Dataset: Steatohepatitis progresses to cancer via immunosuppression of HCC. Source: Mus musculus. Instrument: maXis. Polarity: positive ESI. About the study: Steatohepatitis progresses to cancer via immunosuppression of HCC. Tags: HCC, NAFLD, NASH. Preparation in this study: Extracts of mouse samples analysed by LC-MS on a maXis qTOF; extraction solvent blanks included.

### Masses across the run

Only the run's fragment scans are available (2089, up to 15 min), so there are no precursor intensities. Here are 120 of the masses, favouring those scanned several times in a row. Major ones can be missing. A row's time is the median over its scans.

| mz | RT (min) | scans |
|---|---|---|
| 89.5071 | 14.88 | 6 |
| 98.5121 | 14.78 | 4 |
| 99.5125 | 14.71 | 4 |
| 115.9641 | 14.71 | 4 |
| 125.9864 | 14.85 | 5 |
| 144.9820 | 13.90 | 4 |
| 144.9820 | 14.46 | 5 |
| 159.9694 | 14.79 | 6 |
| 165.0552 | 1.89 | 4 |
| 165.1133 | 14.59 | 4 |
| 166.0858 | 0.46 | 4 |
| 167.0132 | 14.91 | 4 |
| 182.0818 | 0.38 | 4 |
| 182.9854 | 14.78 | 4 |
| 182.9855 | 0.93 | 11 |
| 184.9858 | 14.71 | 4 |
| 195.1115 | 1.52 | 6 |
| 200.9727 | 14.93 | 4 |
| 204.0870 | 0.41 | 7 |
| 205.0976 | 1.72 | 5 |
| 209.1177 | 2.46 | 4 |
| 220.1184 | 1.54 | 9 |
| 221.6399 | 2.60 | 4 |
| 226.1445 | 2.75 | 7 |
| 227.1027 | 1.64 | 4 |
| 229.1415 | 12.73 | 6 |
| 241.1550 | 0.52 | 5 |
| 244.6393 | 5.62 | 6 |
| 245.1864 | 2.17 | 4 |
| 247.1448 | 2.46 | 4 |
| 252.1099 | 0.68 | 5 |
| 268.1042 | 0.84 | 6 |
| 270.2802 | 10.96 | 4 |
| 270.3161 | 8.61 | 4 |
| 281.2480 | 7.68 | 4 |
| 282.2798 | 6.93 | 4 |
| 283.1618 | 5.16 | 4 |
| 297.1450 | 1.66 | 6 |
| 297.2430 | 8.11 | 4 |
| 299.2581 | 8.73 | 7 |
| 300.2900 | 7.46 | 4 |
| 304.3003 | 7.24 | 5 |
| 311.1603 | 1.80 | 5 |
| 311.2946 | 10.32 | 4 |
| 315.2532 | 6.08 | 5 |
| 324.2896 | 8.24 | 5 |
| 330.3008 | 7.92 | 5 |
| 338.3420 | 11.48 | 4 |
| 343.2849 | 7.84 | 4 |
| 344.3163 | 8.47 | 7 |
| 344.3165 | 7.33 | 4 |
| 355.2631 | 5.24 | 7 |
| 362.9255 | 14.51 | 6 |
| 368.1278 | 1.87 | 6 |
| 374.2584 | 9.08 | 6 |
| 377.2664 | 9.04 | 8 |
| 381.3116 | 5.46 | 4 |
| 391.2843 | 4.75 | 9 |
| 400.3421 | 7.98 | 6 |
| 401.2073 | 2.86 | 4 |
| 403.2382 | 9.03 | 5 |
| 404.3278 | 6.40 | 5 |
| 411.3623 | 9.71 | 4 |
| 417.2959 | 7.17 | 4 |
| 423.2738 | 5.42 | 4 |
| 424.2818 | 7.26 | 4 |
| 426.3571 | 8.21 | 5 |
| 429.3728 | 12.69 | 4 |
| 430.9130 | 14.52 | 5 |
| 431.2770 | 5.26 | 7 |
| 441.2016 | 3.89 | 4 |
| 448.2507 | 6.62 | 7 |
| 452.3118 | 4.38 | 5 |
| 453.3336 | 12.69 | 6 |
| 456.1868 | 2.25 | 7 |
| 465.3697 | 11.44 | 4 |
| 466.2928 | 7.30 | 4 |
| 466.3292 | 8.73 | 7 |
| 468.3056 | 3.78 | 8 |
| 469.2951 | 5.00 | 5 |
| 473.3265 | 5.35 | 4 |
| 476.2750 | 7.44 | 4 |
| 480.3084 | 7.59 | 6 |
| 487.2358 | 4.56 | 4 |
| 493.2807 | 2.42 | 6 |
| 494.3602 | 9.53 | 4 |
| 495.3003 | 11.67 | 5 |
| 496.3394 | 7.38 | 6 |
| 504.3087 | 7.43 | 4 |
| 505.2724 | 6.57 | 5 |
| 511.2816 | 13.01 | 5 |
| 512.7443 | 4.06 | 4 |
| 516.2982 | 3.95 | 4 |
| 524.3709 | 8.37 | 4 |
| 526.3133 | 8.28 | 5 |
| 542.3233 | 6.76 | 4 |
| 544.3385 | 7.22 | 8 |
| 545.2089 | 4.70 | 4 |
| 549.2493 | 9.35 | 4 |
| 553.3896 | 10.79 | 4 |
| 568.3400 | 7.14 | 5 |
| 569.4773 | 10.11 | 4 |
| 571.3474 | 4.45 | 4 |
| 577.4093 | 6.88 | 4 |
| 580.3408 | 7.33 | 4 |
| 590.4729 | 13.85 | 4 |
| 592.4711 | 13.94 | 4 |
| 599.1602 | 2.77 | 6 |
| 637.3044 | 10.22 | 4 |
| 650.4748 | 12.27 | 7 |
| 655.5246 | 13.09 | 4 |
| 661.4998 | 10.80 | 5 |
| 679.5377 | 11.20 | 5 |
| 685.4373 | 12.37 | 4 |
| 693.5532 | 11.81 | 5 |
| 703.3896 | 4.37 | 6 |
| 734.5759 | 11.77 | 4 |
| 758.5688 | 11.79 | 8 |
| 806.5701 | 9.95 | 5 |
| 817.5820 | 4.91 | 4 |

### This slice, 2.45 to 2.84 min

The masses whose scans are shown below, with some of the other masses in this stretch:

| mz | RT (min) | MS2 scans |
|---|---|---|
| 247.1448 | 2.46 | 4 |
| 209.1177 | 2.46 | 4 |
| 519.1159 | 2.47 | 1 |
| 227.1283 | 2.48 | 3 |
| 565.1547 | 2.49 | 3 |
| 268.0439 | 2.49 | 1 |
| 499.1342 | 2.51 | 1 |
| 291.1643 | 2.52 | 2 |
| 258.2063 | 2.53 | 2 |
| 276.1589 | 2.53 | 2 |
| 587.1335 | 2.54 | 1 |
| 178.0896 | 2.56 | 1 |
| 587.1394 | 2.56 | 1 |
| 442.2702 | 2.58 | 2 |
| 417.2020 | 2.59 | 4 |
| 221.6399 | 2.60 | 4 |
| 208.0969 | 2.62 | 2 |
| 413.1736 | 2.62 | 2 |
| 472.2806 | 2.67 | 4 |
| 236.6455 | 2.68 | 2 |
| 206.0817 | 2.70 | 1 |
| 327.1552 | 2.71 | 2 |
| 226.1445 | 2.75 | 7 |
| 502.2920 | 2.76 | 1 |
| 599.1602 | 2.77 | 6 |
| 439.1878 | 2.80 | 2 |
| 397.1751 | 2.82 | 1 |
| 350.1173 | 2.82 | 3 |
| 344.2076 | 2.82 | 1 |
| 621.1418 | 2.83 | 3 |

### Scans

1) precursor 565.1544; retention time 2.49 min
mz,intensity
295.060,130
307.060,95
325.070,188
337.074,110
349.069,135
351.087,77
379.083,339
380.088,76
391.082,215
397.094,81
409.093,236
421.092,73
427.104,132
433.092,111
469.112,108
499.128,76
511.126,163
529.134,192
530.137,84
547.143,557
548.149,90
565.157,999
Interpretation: Putatively Isoschaftoside (C26H28O14, [M+H]+): O=c1cc(-c2ccc(O)cc2)oc2c(C3OC(CO)C(O)C(O)C3O)c(O)c(C3OCC(O)C(O)C3O)c(O)c12.
Annotated peaks:
295.060 = C17H11O5+
307.060 = C18H11O5+
325.070 = C18H13O6+
351.087 = C20H15O6+
379.083 = C14H19O12+
409.093 = C15H21O13+
421.092 = C23H17O8+
433.092 = C24H17O8+
469.112 = C24H21O10+
499.128 = C25H23O11+
511.126 = C26H23O11+ (3 H2O lost)
529.134 = C26H25O12+ (2 H2O lost)
547.143 = C26H27O13+ (H2O lost)
565.157 = precursor

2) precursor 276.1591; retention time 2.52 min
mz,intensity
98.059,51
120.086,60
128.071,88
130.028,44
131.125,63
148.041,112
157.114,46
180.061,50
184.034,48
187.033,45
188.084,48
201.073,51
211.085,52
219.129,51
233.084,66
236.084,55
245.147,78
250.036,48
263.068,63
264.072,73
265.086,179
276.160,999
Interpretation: No formula scored well. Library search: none.

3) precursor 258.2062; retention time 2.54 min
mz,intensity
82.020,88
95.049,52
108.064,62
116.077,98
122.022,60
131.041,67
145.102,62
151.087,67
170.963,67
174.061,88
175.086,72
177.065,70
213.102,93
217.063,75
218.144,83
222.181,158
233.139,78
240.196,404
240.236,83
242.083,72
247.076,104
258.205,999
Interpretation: Best ion formula, uncertain: C14H28NO3+.

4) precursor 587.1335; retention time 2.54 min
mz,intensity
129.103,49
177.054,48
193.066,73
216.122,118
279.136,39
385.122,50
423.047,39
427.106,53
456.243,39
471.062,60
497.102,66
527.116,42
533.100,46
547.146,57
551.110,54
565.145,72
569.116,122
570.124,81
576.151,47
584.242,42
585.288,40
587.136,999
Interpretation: Elutes with scan 1, and the two masses fit one molecule, C26H28O14, as [M+H]+ there and [M+Na]+ here. From this scan alone: Losses from the precursor: 2 H2O to 551.110, 3 H2O to 533.100, C2H4O2 to 527.116. No formula scored well. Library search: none.

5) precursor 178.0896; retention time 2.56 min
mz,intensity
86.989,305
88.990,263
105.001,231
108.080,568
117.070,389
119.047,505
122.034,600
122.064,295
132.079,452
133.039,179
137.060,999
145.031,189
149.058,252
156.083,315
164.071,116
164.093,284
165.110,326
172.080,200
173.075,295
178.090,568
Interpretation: Best ion formula, uncertain: C7H16NO2S+. This scan alone may not settle the call. Some main peaks are unassigned, so the spectrum may be mixed.

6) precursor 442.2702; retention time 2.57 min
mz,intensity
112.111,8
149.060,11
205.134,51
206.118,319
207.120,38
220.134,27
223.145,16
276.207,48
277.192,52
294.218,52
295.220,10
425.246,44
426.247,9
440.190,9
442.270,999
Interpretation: Ion C25H36N3O4+, likely [M+H]+ of C25H35N3O4; structure open. Estimated probability 0.88.
Annotated peaks:
205.134 = C12H17N2O+
206.118 = C12H16NO2+
220.134 = C13H18NO2+
223.145 = C12H19N2O2+
276.207 = C16H26N3O+
294.218 = C16H28N3O2+
425.246 = C25H33N2O4+ (NH3 lost)
442.270 = precursor
Structure candidates for C25H35N3O4 [M+H]+, most likely first:
NCCCCN(CCCNC(=O)CCc1ccc(O)cc1)C(=O)CCc1ccc(O)cc1 (in silico): 0.11
O=C(CCc1ccc(O)cc1)NCCCCNCCCNC(=O)CCc1ccc(O)cc1 (in silico): 0.05
something else: 0.84

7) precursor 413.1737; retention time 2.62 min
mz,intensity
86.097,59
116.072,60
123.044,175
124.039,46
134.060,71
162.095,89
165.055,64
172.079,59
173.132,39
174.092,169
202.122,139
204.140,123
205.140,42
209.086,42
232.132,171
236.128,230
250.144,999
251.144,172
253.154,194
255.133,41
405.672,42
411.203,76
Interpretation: Best ion formula, uncertain: C19H29N2O6S+. Estimated probability 0.53.
Annotated peaks:
86.097 = C5H12N+
116.072 = C5H10NO2+
123.044 = C7H7O2+
124.039 = C6H6NO2+
134.060 = C8H8NO+
162.095 = C7H16NOS+
165.055 = C9H9O3+
172.079 = C8H14NOS+
174.092 = C11H12NO+
202.122 = C13H16NO+
204.140 = C10H22NOS+
209.086 = C8H17O4S+
232.132 = C14H18NO2+
236.128 = C13H18NO3+
250.144 = C14H20NO3+
253.154 = C13H21N2O3+
255.133 = C12H19N2O4+

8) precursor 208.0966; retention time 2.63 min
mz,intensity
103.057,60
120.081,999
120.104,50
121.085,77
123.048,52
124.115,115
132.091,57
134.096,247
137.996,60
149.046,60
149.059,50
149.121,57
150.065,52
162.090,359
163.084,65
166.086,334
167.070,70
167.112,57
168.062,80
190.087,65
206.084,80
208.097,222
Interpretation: [M+H]+ of C11H13NO3, probably N-acetylphenylalanine, CC(=O)NC(Cc1ccccc1)C(=O)O. Estimated probability 0.70.
Annotated peaks:
120.081 = C8H10N+ phenylalanine immonium
134.096 = C9H12N+ (C2H2O3 lost)
149.059 = C9H9O2+ (*C(Cc1ccccc1)C(=O)O)
162.090 = C10H12NO+ (CH2O2 lost)
166.086 = C9H12NO2+ (C2H2O lost)
167.070 = C9H11O3+ (C2H3N lost)
190.087 = C11H12NO2+ (H2O lost)
208.097 = precursor
Structure candidates for C11H13NO3 [M+H]+, most likely first:
N-acetylphenylalanine, CC(=O)NC(Cc1ccccc1)C(=O)O: 0.70
something else: 0.30

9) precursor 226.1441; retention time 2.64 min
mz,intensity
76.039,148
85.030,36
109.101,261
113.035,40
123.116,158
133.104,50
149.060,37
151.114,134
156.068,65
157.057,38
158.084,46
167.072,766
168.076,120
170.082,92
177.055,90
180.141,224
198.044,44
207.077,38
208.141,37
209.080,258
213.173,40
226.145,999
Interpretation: Best ion formula, uncertain: C12H20NO3+. This scan alone may not settle the call. Estimated probability 0.81.
Annotated peaks:
76.039 = C2H6NO2+
85.030 = C4H5O2+
109.101 = C8H13+
123.116 = C9H15+
149.060 = C9H9O2+
167.072 = C9H11O3+ (C3H9N lost)
170.082 = C8H12NO3+ (C4H8 lost)
226.145 = precursor

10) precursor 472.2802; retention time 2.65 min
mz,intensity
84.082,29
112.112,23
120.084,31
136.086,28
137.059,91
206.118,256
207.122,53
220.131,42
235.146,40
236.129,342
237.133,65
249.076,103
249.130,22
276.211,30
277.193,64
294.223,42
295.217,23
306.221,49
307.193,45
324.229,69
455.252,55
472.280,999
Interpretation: Best ion formula, uncertain: C26H38N3O5+. Estimated probability 0.64.
Annotated peaks:
84.082 = C5H10N+
112.112 = C7H14N+
136.086 = C7H10N3+
137.059 = C8H9O2+
206.118 = C12H16NO2+
236.129 = C13H18NO3+
249.076 = C13H13O5+
249.130 = C18H17O+
294.223 = C21H28N+
295.217 = C20H27N2+
306.221 = C22H28N+
455.252 = C26H35N2O5+ (NH3 lost)
472.280 = precursor
Structure candidates for C26H37N3O5 [M+H]+, most likely first:
COc1cc(CCC(=O)NCCCN(CCCCN)C(=O)CCc2ccc(O)cc2)ccc1O (in silico): 0.07
COc1cc(CCC(=O)NCCCCNCCCNC(=O)CCc2ccc(O)cc2)ccc1O (in silico): 0.03
something else: 0.90

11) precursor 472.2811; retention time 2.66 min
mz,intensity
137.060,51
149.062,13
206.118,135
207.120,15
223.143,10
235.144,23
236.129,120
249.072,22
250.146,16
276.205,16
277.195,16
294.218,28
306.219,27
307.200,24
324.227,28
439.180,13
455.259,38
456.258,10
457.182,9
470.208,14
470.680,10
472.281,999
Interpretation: Best ion formula, uncertain: C26H38N3O5+. Estimated probability 0.64.
Annotated peaks:
137.060 = C8H9O2+
206.118 = C12H16NO2+
223.143 = C12H19N2O2+
235.144 = C13H19N2O2+
236.129 = C13H18NO3+
276.205 = C16H26N3O+
277.195 = C21H25+
307.200 = C17H27N2O3+
324.227 = C17H30N3O3+
472.281 = precursor
Structure candidates for C26H37N3O5 [M+H]+, most likely first:
COc1cc(CCC(=O)NCCCN(CCCCN)C(=O)CCc2ccc(O)cc2)ccc1O (in silico): 0.07
COc1cc(CCC(=O)NCCCCNCCCNC(=O)CCc2ccc(O)cc2)ccc1O (in silico): 0.03
something else: 0.90

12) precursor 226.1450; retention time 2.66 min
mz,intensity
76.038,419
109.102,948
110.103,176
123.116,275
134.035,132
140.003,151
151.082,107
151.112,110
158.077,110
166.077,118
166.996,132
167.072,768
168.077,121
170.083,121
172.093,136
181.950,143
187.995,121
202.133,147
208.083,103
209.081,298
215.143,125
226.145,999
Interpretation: Best ion formula, uncertain: C12H20NO3+.

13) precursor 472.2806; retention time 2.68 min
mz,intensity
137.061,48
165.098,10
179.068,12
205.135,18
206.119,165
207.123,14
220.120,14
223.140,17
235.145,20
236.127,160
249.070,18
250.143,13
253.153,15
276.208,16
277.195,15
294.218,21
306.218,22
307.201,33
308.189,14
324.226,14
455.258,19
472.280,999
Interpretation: Best ion formula, uncertain: C26H38N3O5+. Estimated probability 0.64.
Annotated peaks:
137.061 = C8H9O2+
179.068 = C5H11N2O5+
205.135 = C12H17N2O+
206.119 = C12H16NO2+
235.145 = C13H19N2O2+
236.127 = C13H18NO3+
250.143 = C14H20NO3+
253.153 = C13H21N2O3+
276.208 = C16H26N3O+
277.195 = C21H25+
294.218 = C16H28N3O2+
307.201 = C17H27N2O3+
324.226 = C17H30N3O3+
455.258 = C26H35N2O5+ (NH3 lost)
472.280 = precursor
Structure candidates for C26H37N3O5 [M+H]+, most likely first:
COc1cc(CCC(=O)NCCCN(CCCCN)C(=O)CCc2ccc(O)cc2)ccc1O (in silico): 0.07
COc1cc(CCC(=O)NCCCCNCCCNC(=O)CCc2ccc(O)cc2)ccc1O (in silico): 0.03
something else: 0.90

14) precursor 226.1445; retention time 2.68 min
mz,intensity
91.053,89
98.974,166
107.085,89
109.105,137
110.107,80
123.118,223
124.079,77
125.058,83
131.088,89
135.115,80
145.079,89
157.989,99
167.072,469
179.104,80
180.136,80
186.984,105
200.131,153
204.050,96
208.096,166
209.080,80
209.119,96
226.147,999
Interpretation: Losses from the precursor: NH3 to 209.119, C3H9N to 167.072. Low-mass fragments fit 123.118 C9H15+. No formula scored well. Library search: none.

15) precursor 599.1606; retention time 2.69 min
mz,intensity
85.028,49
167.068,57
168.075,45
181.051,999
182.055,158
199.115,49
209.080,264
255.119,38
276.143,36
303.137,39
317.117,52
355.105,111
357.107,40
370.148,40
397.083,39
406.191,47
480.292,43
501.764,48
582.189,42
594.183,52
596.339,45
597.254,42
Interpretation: Best ion formula, uncertain: C26H31O16+. Estimated probability 0.57.
Annotated peaks:
85.028 = C4H5O2+
167.068 = C9H11O3+
181.051 = C9H9O4+
209.080 = C11H13O4+
317.117 = C21H17O3+
355.105 = C16H19O9+

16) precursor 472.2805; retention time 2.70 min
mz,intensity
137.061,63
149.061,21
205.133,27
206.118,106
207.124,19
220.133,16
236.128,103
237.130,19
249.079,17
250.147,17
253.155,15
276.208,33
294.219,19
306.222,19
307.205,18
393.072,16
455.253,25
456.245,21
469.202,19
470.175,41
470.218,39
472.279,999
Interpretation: Losses from the precursor: NH3 to 455.253. No formula scored well. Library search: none.

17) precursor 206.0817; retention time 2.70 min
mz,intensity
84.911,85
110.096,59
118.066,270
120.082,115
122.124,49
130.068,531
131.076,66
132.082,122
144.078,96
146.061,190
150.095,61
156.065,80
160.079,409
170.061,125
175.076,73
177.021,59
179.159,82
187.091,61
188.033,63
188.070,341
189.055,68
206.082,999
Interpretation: [M+H]+ of C11H11NO3, probably Indolelactic acid, O=C(O)C(O)Cc1c[nH]c2ccccc12.

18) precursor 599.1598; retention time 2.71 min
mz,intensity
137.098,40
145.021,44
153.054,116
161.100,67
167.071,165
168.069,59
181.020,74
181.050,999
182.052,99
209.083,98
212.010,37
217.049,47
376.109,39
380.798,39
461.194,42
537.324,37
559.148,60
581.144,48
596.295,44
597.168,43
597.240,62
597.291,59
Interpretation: Best ion formula, uncertain: C26H31O16+. Estimated probability 0.59.
Annotated peaks:
153.054 = C8H9O3+
167.071 = C9H11O3+
181.050 = C9H9O4+
209.083 = C11H13O4+
217.049 = C12H9O4+
581.144 = C26H29O15+ (H2O lost)

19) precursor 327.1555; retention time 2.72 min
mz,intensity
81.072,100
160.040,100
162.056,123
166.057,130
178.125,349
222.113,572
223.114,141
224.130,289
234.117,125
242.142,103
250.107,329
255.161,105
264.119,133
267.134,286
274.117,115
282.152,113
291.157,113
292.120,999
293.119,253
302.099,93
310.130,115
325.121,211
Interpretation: Best ion formula, uncertain: C15H23N2O6+. This scan alone may not settle the call. Estimated probability 0.76.
Annotated peaks:
160.040 = C9H6NO2+
162.056 = C9H8NO2+
222.113 = C12H16NO3+
224.130 = C12H18NO3+
250.107 = C13H16NO4+ (C2H7NO2 lost)
255.161 = C14H23O4+ (CN2O2 lost)
267.134 = C13H19N2O4+ (C2H4O2 lost)
292.120 = C15H18NO5+ (H2O + NH3 lost)
310.130 = C15H20NO6+ (NH3 lost)

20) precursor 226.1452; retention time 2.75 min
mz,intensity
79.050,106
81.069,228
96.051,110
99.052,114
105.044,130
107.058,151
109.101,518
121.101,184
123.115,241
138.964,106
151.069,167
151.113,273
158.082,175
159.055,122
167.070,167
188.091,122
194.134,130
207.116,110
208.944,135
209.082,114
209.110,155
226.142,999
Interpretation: The ion is C12H20NO3+. This scan alone may not settle the call.

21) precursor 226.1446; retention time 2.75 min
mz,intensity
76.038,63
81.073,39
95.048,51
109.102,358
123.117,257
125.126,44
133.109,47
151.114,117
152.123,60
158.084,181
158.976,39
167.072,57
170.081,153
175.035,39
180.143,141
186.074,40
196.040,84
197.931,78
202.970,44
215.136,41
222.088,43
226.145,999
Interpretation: The ion is C12H20NO3+.

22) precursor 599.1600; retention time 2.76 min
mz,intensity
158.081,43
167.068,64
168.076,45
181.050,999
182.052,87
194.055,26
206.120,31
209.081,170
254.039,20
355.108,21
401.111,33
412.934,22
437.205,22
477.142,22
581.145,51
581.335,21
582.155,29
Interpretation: Best ion formula, uncertain: C26H31O16+. Estimated probability 0.68.
Annotated peaks:
167.068 = C9H11O3+
181.050 = C9H9O4+
209.081 = C11H13O4+
581.145 = C26H29O15+ (H2O lost)

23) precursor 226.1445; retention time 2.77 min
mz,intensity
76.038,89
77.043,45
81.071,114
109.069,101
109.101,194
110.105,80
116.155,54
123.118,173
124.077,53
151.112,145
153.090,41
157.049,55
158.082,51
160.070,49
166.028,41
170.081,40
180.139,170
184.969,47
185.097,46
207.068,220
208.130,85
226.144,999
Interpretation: The ion is C12H20NO3+.

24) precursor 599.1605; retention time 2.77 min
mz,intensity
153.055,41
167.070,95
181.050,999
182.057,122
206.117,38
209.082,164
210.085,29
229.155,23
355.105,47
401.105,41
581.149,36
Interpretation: Best ion formula, uncertain: C26H31O16+. Estimated probability 0.53.
Annotated peaks:
153.055 = C8H9O3+
167.070 = C9H11O3+
181.050 = C9H9O4+
209.082 = C11H13O4+
355.105 = C16H19O9+

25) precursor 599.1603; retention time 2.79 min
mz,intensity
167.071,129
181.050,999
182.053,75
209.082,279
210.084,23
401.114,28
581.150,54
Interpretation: Best ion formula, uncertain: C26H31O16+. Estimated probability 0.53.
Annotated peaks:
167.071 = C9H11O3+
181.050 = C9H9O4+
209.082 = C11H13O4+
581.150 = C26H29O15+ (H2O lost)

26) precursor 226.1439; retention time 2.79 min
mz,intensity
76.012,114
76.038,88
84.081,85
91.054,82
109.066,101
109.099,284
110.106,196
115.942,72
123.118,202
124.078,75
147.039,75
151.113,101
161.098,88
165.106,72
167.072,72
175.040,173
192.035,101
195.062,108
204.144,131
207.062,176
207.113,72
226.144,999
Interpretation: Best ion formula, uncertain: C12H20NO3+.

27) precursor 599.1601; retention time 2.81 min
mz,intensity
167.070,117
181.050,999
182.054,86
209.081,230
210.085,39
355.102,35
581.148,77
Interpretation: Best ion formula, uncertain: C26H31O16+. Estimated probability 0.53.
Annotated peaks:
167.070 = C9H11O3+
181.050 = C9H9O4+
209.081 = C11H13O4+
581.148 = C26H29O15+ (H2O lost)

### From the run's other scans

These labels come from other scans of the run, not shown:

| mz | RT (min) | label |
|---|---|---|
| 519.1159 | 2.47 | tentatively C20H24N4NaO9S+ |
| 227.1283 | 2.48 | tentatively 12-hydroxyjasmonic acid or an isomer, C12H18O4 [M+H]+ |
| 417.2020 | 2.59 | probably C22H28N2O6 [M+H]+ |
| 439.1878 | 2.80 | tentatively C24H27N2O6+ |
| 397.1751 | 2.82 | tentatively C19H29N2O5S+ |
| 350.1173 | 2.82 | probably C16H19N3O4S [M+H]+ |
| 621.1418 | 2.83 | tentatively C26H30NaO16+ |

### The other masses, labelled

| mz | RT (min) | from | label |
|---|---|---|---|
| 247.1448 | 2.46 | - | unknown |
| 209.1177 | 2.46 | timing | probably [M+H-H2O]+ of the molecule that gives 227.1283 (tentatively 12-hydroxyjasmonic acid or an isomer) |
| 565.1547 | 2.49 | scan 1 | putatively Isoschaftoside, C26H28O14 [M+H]+ |
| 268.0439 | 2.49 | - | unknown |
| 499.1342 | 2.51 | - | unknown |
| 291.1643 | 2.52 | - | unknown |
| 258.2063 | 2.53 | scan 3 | tentatively C14H28NO3+ |
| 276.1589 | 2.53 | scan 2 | unknown |
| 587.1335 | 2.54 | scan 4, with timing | probably [M+Na]+ of the molecule that gives 565.1547 (putatively Isoschaftoside) |
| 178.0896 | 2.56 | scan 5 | tentatively C7H16NO2S+ (the spectrum may be mixed) |
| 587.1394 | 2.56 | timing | probably [M+Na]+ of the molecule that gives 565.1547 (putatively Isoschaftoside) |
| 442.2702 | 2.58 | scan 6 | probably C25H35N3O4 [M+H]+ |
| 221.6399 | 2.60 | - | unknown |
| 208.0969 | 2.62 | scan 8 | likely N-acetylphenylalanine, C11H13NO3 [M+H]+ |
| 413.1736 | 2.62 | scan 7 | tentatively C19H29N2O6S+ |
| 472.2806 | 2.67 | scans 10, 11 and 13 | tentatively C26H38N3O5+ |
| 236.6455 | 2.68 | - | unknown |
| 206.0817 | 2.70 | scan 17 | likely Indolelactic acid, C11H11NO3 [M+H]+ |
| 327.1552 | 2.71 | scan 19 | tentatively C15H23N2O6+ |
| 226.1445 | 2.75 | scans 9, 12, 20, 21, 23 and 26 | tentatively C12H20NO3+ |
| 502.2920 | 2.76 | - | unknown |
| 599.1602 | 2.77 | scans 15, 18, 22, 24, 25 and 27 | tentatively C26H31O16+ |
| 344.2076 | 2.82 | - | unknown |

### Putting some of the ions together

- At 2.48 min, 2 masses probably come from one molecule, tentatively 12-hydroxyjasmonic acid or an isomer (C12H18O4): 227.1283 [M+H]+ and 209.1177 [M+H-H2O]+.
- At 2.49 min, 3 masses probably come from one molecule, putatively Isoschaftoside (C26H28O14): 565.1547 [M+H]+, 587.1335 [M+Na]+ and 587.1394 [M+Na]+.